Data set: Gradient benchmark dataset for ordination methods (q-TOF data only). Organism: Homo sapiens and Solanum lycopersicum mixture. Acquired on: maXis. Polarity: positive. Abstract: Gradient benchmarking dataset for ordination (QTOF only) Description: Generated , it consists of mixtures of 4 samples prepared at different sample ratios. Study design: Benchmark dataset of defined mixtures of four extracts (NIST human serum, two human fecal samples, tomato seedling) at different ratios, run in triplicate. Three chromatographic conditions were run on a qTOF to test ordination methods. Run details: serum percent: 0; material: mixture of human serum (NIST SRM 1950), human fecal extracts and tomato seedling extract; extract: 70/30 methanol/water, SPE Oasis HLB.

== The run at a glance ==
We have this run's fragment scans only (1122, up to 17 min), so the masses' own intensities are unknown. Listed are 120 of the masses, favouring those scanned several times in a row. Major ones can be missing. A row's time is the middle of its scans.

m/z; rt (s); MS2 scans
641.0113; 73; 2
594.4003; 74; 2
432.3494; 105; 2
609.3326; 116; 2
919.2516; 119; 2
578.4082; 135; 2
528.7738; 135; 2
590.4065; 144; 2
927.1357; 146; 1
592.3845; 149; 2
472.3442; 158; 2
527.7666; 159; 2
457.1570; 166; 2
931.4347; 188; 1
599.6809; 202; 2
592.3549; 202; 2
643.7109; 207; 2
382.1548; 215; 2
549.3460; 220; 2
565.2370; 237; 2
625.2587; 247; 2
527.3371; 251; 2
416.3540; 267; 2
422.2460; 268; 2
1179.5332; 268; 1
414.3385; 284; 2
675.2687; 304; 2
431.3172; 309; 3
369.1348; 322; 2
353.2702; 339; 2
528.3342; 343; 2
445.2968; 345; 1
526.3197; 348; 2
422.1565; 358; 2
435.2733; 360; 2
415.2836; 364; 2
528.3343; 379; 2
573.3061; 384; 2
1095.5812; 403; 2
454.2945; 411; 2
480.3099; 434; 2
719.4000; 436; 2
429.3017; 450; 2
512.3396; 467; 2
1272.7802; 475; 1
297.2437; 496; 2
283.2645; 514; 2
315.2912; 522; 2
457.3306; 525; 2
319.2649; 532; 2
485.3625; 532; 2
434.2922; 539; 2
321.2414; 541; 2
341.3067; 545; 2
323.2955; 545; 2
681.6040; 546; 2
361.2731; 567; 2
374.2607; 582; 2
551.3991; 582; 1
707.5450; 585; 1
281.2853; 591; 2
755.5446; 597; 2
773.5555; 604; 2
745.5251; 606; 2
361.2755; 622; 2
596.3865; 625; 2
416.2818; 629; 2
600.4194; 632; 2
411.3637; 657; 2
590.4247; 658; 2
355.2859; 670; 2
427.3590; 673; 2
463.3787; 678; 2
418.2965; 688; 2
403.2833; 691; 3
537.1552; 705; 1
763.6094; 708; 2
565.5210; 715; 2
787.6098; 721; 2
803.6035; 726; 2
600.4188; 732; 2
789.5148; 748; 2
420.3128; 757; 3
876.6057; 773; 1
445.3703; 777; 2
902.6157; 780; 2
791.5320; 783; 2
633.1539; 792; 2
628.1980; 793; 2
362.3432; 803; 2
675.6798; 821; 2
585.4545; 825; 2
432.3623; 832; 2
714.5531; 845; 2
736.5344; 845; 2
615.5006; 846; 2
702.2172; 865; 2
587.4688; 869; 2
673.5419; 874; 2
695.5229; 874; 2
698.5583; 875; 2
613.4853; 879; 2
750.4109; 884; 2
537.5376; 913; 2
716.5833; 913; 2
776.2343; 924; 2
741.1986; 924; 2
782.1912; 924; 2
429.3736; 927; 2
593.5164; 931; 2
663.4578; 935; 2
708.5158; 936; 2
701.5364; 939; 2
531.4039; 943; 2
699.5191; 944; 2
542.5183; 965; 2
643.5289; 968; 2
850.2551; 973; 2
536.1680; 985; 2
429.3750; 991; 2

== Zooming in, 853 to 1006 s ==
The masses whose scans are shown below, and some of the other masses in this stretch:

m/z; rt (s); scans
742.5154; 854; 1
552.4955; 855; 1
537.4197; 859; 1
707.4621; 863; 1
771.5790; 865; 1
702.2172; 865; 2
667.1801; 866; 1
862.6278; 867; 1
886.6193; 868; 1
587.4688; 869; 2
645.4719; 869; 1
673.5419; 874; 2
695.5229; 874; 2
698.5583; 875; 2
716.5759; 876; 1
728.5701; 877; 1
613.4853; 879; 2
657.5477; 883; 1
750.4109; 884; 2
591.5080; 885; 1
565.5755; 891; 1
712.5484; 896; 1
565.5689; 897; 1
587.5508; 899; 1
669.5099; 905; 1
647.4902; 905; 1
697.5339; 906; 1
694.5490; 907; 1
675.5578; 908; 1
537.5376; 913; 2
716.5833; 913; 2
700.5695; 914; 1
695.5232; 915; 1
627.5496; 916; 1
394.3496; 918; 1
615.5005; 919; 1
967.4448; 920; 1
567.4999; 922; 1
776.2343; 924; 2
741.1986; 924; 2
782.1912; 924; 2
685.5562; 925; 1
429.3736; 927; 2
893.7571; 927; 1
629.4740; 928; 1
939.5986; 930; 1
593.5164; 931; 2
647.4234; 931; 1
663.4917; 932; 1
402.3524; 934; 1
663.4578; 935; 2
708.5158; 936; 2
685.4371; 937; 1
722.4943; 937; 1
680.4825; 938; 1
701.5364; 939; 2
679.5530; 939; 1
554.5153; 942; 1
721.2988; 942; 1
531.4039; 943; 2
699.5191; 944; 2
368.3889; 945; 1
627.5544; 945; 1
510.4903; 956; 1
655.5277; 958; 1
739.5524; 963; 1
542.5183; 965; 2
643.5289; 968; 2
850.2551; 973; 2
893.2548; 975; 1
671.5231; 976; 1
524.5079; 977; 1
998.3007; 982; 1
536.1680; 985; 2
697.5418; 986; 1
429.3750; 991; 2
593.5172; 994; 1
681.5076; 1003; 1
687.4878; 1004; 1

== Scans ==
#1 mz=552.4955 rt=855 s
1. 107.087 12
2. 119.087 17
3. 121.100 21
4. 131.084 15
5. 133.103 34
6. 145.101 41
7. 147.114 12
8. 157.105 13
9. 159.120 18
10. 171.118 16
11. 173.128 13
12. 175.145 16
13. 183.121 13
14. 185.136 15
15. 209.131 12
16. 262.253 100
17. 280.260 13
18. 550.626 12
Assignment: Low-mass fragments fit 171.118 C13H15+, 145.101 C11H13+. No confident formula. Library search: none.

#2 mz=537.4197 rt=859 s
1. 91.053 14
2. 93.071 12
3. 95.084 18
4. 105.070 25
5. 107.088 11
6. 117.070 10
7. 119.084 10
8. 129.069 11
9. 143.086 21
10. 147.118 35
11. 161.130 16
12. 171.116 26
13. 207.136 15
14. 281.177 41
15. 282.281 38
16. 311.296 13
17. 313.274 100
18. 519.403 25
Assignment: Tentative composition C32H57O6+.
Peak formulas, by exact mass:
105.070: C8H9+
117.070: C9H9+
129.069: C10H9+
143.086: C11H11+
171.116: C13H15+
311.296: C20H39O2+
313.274: C19H37O3+
519.403: C32H55O5+

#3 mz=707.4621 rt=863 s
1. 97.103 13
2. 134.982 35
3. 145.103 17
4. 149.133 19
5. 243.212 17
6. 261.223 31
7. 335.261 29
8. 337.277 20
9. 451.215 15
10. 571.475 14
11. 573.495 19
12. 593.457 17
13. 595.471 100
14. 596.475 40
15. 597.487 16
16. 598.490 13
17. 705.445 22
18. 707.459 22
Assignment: Low-mass fragments fit 149.133 C11H17+. No confident formula. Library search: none.

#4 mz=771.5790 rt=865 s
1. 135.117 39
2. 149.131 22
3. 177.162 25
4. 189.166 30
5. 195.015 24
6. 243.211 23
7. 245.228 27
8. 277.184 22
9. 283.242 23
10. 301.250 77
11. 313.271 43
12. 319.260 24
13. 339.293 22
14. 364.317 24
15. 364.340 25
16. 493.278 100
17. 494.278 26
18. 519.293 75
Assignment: Low-mass fragments fit 135.117 C10H15+. No confident formula. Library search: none.

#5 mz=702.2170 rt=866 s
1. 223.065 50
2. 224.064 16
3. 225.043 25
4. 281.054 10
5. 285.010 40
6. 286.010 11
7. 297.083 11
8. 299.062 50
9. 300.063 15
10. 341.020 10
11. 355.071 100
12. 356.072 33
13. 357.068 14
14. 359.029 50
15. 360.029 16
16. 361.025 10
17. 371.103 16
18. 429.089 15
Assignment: Likely siloxane background ion.

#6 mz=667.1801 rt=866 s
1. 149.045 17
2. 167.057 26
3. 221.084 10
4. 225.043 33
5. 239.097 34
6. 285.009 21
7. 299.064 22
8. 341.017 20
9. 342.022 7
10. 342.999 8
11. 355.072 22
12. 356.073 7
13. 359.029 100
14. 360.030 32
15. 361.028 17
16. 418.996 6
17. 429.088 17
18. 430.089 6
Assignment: Likely siloxane background ion.

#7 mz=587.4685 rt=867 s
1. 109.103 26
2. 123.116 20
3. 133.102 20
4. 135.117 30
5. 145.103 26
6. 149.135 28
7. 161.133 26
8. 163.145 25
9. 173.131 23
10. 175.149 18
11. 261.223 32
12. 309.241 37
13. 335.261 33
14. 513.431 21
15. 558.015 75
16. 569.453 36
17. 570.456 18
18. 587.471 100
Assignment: The ion is C37H63O5+. A better scan would help confirm this.

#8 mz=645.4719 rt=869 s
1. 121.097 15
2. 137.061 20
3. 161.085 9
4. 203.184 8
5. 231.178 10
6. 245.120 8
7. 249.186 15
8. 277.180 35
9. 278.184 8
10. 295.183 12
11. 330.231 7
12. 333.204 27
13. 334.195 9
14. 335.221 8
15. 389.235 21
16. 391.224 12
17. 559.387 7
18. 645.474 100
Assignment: Low-mass fragments fit 121.097 C4H13N2O2+. No confident formula. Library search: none.

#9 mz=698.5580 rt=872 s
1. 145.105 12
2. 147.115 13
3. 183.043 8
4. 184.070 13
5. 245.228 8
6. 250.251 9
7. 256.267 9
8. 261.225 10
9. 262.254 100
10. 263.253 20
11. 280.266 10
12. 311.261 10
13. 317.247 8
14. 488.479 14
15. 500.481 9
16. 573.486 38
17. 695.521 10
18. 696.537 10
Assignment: Ion C40H76NO8+, likely [M+H]+ of C40H75NO8; structure open.
Peak formulas, by exact mass:
245.228: C18H29+
262.254: C18H32N+
317.247: C21H33O2+
500.481: C34H62NO+
573.486: C37H65O4+

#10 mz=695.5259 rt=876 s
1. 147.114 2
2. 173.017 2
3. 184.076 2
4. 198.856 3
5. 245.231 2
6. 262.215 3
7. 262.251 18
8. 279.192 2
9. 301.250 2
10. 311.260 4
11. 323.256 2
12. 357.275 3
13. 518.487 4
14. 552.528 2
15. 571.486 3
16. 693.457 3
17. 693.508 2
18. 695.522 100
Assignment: Tentative composition C42H72NaO6+. A better scan would help confirm this.

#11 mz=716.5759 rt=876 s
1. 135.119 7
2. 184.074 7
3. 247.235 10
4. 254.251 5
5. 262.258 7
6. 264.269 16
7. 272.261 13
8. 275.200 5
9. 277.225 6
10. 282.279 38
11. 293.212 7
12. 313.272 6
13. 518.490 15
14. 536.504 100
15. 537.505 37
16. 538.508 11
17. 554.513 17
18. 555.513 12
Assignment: Ion C40H78NO9+, likely [M+H]+ of C40H77NO9; structure open. Class: Sphingolipids.
Peak formulas, by exact mass:
264.269: C18H34N+
275.200: C18H27O2+
282.279: C18H36NO+
293.212: C18H29O3+
536.504: C34H66NO3+
554.513: C34H68NO4+
555.513: C38H67O2+

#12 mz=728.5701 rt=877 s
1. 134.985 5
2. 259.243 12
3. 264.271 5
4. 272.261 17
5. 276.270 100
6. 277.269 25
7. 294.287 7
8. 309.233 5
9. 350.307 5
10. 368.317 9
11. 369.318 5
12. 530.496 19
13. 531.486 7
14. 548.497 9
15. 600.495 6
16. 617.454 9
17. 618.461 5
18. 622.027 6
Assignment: Likely the lipid HexCer 35:2;O3 (C41H77NO9, [M+H]+).
Peak formulas, by exact mass:
259.243: C19H31+
276.270: C19H34N+
350.307: C22H40NO2+
368.317: C22H42NO3+
530.496: C35H64NO2+

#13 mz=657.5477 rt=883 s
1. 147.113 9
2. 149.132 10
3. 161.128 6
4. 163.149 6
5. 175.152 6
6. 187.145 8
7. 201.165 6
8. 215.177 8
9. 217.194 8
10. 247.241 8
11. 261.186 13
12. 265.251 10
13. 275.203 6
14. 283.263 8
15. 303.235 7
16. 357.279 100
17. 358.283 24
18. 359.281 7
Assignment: Ion C42H73O5+, likely [M+H]+ of C42H72O5; structure open. A better scan would help confirm this.
Peak formulas, by exact mass:
149.132: C11H17+
163.149: C12H19+
201.165: C15H21+
247.241: C18H31+
261.186: C17H25O2+
283.263: C18H35O2+
357.279: C24H37O2+
Structure candidates for C42H72O5 [M+H]+, most likely first:
CCCCCCCCC=CCCCCCCCC(=O)OC1CCC2(C)C(CCC3C2CC(O)C2(C)C(C(C)CCC(=O)O)CCC32)C1 12%
CCCCCCCCC=CCCCCCCCC(=O)OC1CCC2(C)C(C1)CC(O)C1C2CCC2(C)C(C(C)CCC(=O)O)CCC12 (in silico) 9%
CCCCCCCCC=CCCCCCCCC(=O)OC1CC2CC(O)CCC2(C)C2CCC3(C)C(C(C)CCC(=O)O)CCC3C12 4%
not listed 75%

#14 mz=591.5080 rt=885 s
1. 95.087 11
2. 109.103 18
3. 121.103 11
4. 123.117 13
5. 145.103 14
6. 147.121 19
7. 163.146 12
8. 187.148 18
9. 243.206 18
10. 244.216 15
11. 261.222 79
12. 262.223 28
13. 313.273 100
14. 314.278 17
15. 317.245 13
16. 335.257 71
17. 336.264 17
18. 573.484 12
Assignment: Low-mass fragments fit 123.117 C9H15+. No confident formula. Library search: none.

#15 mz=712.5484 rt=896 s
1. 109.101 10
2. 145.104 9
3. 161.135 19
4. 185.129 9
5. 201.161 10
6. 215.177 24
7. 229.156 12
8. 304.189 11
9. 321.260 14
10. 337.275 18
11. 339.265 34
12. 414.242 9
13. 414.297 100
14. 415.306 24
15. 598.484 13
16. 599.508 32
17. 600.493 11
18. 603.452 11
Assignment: Low-mass fragments fit 109.101 C8H13+. No confident formula. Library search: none.

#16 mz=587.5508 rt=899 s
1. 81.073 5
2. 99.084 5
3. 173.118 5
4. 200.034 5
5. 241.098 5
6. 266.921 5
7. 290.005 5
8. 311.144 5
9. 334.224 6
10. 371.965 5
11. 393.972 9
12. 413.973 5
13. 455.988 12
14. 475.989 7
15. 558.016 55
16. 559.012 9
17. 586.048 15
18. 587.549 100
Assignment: The ion is C36H72N2NaO2+. Another ion of the same compound would help confirm this.

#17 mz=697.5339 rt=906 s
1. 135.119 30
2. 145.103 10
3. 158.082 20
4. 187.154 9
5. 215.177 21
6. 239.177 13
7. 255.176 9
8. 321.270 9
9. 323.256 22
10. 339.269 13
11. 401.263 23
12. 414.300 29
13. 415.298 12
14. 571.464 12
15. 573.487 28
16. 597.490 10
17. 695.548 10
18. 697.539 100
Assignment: Low-mass fragments fit 158.082 C7H12NO3+. No confident formula. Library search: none.

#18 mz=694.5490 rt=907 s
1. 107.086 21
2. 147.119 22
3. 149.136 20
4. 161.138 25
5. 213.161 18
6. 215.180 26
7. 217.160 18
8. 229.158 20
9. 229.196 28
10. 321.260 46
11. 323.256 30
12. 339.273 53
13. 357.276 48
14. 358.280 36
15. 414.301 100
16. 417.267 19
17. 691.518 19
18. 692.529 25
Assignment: Low-mass fragments fit 107.086 C8H11+. No confident formula. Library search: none.

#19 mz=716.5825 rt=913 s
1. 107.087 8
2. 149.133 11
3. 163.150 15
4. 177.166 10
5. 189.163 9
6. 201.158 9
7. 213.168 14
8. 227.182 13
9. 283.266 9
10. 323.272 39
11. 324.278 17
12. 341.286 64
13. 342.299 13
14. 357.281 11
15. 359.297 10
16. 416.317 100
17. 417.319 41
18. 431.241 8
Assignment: Ion C44H78NO6+, likely [M+H]+ of C44H77NO6; structure open. A better scan would help confirm this.
Peak formulas, by exact mass:
149.133: C11H17+
323.272: C24H35+
341.286: C24H37O+
342.299: C20H40NO3+
357.281: C24H37O2+
359.297: C24H39O2+
416.317: C26H42NO3+
Structure candidates for C44H77NO6 [M+H]+, most likely first:
CCCCCCC(O)CCCCCCCCCCC(=O)OC1CCC2(C)C(CCC3C2CCC2(C)C(C(C)CCC(=O)NCC(=O)O)CCC32)C1 (in silico) 11%
not listed 89%

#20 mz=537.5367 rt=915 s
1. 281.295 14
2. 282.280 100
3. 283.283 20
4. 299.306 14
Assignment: [M+H]+ of C34H68N2O2; a weak lead is N-[2-(hexadecanoylamino)ethyl]hexadecanamide, CCCCCCCCCCCCCCCC(=O)NCCNC(=O)CCCCCCCCCCCCCCC or something close to it.
Peak formulas, by exact mass:
281.295: C18H37N2+
282.280: C18H36NO+
299.306: C18H39N2O+
Structure candidates for C34H68N2O2 [M+H]+, most likely first:
N-[2-(hexadecanoylamino)ethyl]hexadecanamide, CCCCCCCCCCCCCCCC(=O)NCCNC(=O)CCCCCCCCCCCCCCC 50%
not listed 50%

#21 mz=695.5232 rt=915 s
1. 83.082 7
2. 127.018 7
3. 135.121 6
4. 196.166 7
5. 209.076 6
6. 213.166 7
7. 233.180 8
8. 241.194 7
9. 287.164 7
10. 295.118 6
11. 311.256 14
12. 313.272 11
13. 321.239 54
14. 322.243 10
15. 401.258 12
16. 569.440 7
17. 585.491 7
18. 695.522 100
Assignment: Tentative composition C42H72NaO6+. Another ion of the same compound would help confirm this.

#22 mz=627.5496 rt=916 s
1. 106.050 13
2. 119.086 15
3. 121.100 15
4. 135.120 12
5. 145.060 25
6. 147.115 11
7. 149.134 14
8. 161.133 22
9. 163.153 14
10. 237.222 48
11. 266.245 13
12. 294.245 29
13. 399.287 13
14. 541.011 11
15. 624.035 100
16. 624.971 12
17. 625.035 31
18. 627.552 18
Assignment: Low-mass fragments fit 161.133 C12H17+, 119.086 C9H11+, 106.050 C3H8NO3+. No confident formula. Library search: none.

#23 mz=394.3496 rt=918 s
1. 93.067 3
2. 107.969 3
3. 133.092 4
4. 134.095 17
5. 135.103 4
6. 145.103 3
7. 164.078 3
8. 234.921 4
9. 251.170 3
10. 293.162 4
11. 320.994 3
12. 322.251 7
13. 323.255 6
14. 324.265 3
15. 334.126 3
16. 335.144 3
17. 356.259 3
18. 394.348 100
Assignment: Tentative composition C28H44N+.

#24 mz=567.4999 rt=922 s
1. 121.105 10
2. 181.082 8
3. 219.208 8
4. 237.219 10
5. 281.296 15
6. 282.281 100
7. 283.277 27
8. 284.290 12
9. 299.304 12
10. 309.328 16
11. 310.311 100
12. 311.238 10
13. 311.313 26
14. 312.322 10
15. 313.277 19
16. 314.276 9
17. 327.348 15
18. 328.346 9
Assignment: The ion is C35H67O5+. A better scan would help confirm this. Some main peaks are unassigned, so the spectrum may be mixed.

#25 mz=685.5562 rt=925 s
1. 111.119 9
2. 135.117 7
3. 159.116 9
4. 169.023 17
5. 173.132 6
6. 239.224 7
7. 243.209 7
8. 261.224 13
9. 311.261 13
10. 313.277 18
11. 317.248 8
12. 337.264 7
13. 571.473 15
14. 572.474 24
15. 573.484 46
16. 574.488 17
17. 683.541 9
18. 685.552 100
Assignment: Low-mass fragments fit 173.132 C13H17+, 159.116 C12H15+, 135.117 C10H15+. No confident formula. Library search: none.

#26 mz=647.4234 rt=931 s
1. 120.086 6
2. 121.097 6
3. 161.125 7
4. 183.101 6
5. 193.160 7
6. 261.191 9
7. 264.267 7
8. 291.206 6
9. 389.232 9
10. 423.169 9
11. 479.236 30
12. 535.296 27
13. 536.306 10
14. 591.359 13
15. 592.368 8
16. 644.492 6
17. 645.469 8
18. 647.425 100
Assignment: Losses from the precursor: C4H8 to 591.359. Low-mass fragments fit 121.097 C4H13N2O2+. No confident formula. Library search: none.

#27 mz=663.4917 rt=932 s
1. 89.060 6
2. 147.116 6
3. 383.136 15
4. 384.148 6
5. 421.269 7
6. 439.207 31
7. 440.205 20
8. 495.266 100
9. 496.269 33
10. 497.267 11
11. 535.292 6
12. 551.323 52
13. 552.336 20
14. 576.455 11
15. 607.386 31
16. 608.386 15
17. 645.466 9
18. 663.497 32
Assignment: Tentative composition C36H68N2NaO7+. A better scan would help confirm this. Some main peaks are unassigned, so the spectrum may be mixed.

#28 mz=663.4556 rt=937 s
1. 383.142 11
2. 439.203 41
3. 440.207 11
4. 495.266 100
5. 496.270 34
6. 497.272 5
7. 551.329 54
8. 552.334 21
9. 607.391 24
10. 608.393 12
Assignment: Neutral formula C42H63O4P ([M+H]+); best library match Tris(2,4-di-tert-butylphenyl)phosphate, SMILES CC(C)(C)c1ccc(OP(=O)(Oc2ccc(C(C)(C)C)cc2C(C)(C)C)Oc2ccc(C(C)(C)C)cc2C(C)(C)C)c(C(C)(C)C)c1.
Peak formulas, by exact mass:
383.142: C22H24O4P+
439.203: C26H32O4P+
495.266: C30H40O4P+
551.329: C34H48O4P+
607.391: C38H56O4P+

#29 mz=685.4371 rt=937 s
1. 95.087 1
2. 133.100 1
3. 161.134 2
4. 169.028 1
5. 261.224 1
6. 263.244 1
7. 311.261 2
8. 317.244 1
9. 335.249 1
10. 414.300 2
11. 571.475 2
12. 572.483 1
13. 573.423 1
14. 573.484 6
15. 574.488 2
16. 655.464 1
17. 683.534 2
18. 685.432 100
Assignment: Comes out with scan 28, and the two masses fit one molecule, C42H63O4P, as [M+H]+ there and [M+Na]+ here. The ion is then C42H63NaO4P+.

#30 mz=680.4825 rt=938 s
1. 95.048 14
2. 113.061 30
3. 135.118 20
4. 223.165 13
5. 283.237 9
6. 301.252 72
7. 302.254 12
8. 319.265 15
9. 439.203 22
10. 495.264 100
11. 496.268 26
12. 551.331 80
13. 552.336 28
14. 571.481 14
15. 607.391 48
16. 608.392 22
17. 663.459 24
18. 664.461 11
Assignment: Comes out with scan 28, and the two masses fit one molecule, C42H63O4P, as [M+H]+ there and [M+NH4]+ here. [M+NH4]+ of C42H63O4P; a weak lead is Tris(2,4-di-tert-butylphenyl)phosphate, CC(C)(C)c1ccc(OP(=O)(Oc2ccc(C(C)(C)C)cc2C(C)(C)C)Oc2ccc(C(C)(C)C)cc2C(C)(C)C)c(C(C)(C)C)c1 or something close to it.
Peak formulas, by exact mass:
95.048: C6H7O+
135.118: C10H15+
301.252: C21H33O+
439.203: C26H32O4P+
495.264: C30H40O4P+
551.331: C34H48O4P+
607.391: C38H56O4P+
Structure candidates for C42H63O4P [M+NH4]+, most likely first:
Tris(2,4-di-tert-butylphenyl)phosphate, CC(C)(C)c1ccc(OP(=O)(Oc2ccc(C(C)(C)C)cc2C(C)(C)C)Oc2ccc(C(C)(C)C)cc2C(C)(C)C)c(C(C)(C)C)c1 45%
not listed 55%

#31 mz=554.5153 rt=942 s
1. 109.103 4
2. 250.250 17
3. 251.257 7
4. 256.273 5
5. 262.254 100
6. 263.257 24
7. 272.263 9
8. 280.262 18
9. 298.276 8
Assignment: Tentative composition C34H68NO4+. A better scan would help confirm this.
Peak formulas, by exact mass:
262.254: C18H32N+
298.276: C18H36NO2+

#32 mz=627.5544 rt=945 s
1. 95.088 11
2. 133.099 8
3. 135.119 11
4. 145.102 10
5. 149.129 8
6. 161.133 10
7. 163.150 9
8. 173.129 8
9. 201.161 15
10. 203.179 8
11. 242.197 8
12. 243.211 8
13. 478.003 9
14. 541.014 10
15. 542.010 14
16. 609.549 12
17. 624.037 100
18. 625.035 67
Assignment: Low-mass fragments fit 161.133 C12H17+, 145.102 C11H13+. No confident formula. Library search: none.

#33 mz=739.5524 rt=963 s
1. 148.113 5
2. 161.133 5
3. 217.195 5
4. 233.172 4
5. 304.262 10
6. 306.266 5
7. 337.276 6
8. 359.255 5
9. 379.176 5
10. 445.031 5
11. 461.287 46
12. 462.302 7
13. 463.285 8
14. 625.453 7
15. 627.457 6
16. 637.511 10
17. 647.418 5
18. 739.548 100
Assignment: Low-mass fragments fit 161.133 C12H17+, 148.113 C10H14N+. No confident formula. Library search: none.

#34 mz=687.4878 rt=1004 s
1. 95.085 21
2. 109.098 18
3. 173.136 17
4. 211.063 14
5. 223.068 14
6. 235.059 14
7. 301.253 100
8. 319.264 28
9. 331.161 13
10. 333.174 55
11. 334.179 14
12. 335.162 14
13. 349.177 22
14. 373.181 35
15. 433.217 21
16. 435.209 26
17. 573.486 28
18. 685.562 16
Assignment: Low-mass fragments fit 95.085 C7H11+. No confident formula. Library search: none.

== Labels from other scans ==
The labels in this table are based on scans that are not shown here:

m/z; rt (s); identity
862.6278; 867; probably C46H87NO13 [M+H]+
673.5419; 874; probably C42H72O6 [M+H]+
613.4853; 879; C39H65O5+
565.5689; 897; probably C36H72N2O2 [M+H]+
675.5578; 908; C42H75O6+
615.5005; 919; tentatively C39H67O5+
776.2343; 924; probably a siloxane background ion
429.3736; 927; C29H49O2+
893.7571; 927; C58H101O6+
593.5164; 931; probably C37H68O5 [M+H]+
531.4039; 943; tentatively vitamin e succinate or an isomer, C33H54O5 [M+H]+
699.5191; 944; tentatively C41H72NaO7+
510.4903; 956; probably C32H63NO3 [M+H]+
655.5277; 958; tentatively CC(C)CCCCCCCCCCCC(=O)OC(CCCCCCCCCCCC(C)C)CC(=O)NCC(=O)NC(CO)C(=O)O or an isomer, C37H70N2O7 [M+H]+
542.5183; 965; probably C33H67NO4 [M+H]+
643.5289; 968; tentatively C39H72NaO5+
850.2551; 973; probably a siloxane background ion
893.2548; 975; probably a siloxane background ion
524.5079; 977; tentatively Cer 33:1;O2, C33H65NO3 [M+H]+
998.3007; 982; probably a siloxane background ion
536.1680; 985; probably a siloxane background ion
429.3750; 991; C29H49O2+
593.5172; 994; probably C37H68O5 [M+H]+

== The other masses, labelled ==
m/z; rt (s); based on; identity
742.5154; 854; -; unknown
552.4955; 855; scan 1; unknown
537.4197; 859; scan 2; tentatively C32H57O6+
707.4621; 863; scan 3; unknown
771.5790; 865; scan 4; unknown
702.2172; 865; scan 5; probably a siloxane background ion
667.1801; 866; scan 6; probably a siloxane background ion
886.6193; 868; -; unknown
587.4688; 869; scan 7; probably C37H63O5+
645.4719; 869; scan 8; unknown
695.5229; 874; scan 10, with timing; probably [M+Na]+ of the molecule that gives 673.5419 (C42H72O6)
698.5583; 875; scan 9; probably C40H75NO8 [M+H]+
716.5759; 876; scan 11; probably C40H77NO9 [M+H]+
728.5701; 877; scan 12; likely HexCer 35:2;O3, C41H77NO9 [M+H]+
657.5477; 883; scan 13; probably C42H72O5 [M+H]+
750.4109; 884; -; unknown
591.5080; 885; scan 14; unknown
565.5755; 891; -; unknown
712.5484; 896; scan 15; unknown
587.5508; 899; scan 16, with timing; probably [M+Na]+ of the molecule that gives 565.5689 (C36H72N2O2)
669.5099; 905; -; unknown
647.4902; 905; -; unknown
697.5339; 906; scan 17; unknown
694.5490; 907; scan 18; unknown
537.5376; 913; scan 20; tentatively N-[2-(hexadecanoylamino)ethyl]hexadecanamide or an isomer, C34H68N2O2 [M+H]+, usually a lab contaminant
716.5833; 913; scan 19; probably C44H77NO6 [M+H]+
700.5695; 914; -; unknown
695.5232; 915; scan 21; tentatively C42H72NaO6+
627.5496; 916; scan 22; unknown
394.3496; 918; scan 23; tentatively C28H44N+
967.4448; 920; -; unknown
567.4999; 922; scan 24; probably C35H67O5+ (the spectrum may be mixed)
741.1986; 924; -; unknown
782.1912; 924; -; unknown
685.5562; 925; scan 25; unknown
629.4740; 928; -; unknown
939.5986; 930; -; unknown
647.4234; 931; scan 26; unknown
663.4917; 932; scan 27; tentatively C36H68N2NaO7+ (the spectrum may be mixed)
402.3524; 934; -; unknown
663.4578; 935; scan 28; putatively Tris(2,4-di-tert-butylphenyl)phosphate, C42H63O4P [M+H]+, usually a lab contaminant
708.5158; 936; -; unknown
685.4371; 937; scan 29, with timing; probably [M+Na]+ of the molecule that gives 663.4578 (putatively Tris(2,4-di-tert-butylphenyl)phosphate), usually a lab contaminant
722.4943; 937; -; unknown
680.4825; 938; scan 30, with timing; probably [M+NH4]+ of the molecule that gives 663.4578 (putatively Tris(2,4-di-tert-butylphenyl)phosphate), usually a lab contaminant
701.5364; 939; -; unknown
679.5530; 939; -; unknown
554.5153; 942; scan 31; tentatively C34H68NO4+
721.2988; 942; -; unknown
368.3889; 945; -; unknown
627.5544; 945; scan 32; unknown
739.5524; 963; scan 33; unknown
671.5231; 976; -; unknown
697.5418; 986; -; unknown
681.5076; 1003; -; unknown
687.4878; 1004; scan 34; unknown

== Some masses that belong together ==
- At 874 s, 2 masses probably come from one molecule, C42H72O6: 673.5419 [M+H]+ and 695.5229 [M+Na]+.
- At 897 s, 2 masses probably come from one molecule, C36H72N2O2: 565.5689 [M+H]+ and 587.5508 [M+Na]+.
- At 935 s, 3 masses probably come from one molecule, putatively Tris(2,4-di-tert-butylphenyl)phosphate (C42H63O4P), usually a lab contaminant: 663.4578 [M+H]+, 685.4371 [M+Na]+ and 680.4825 [M+NH4]+.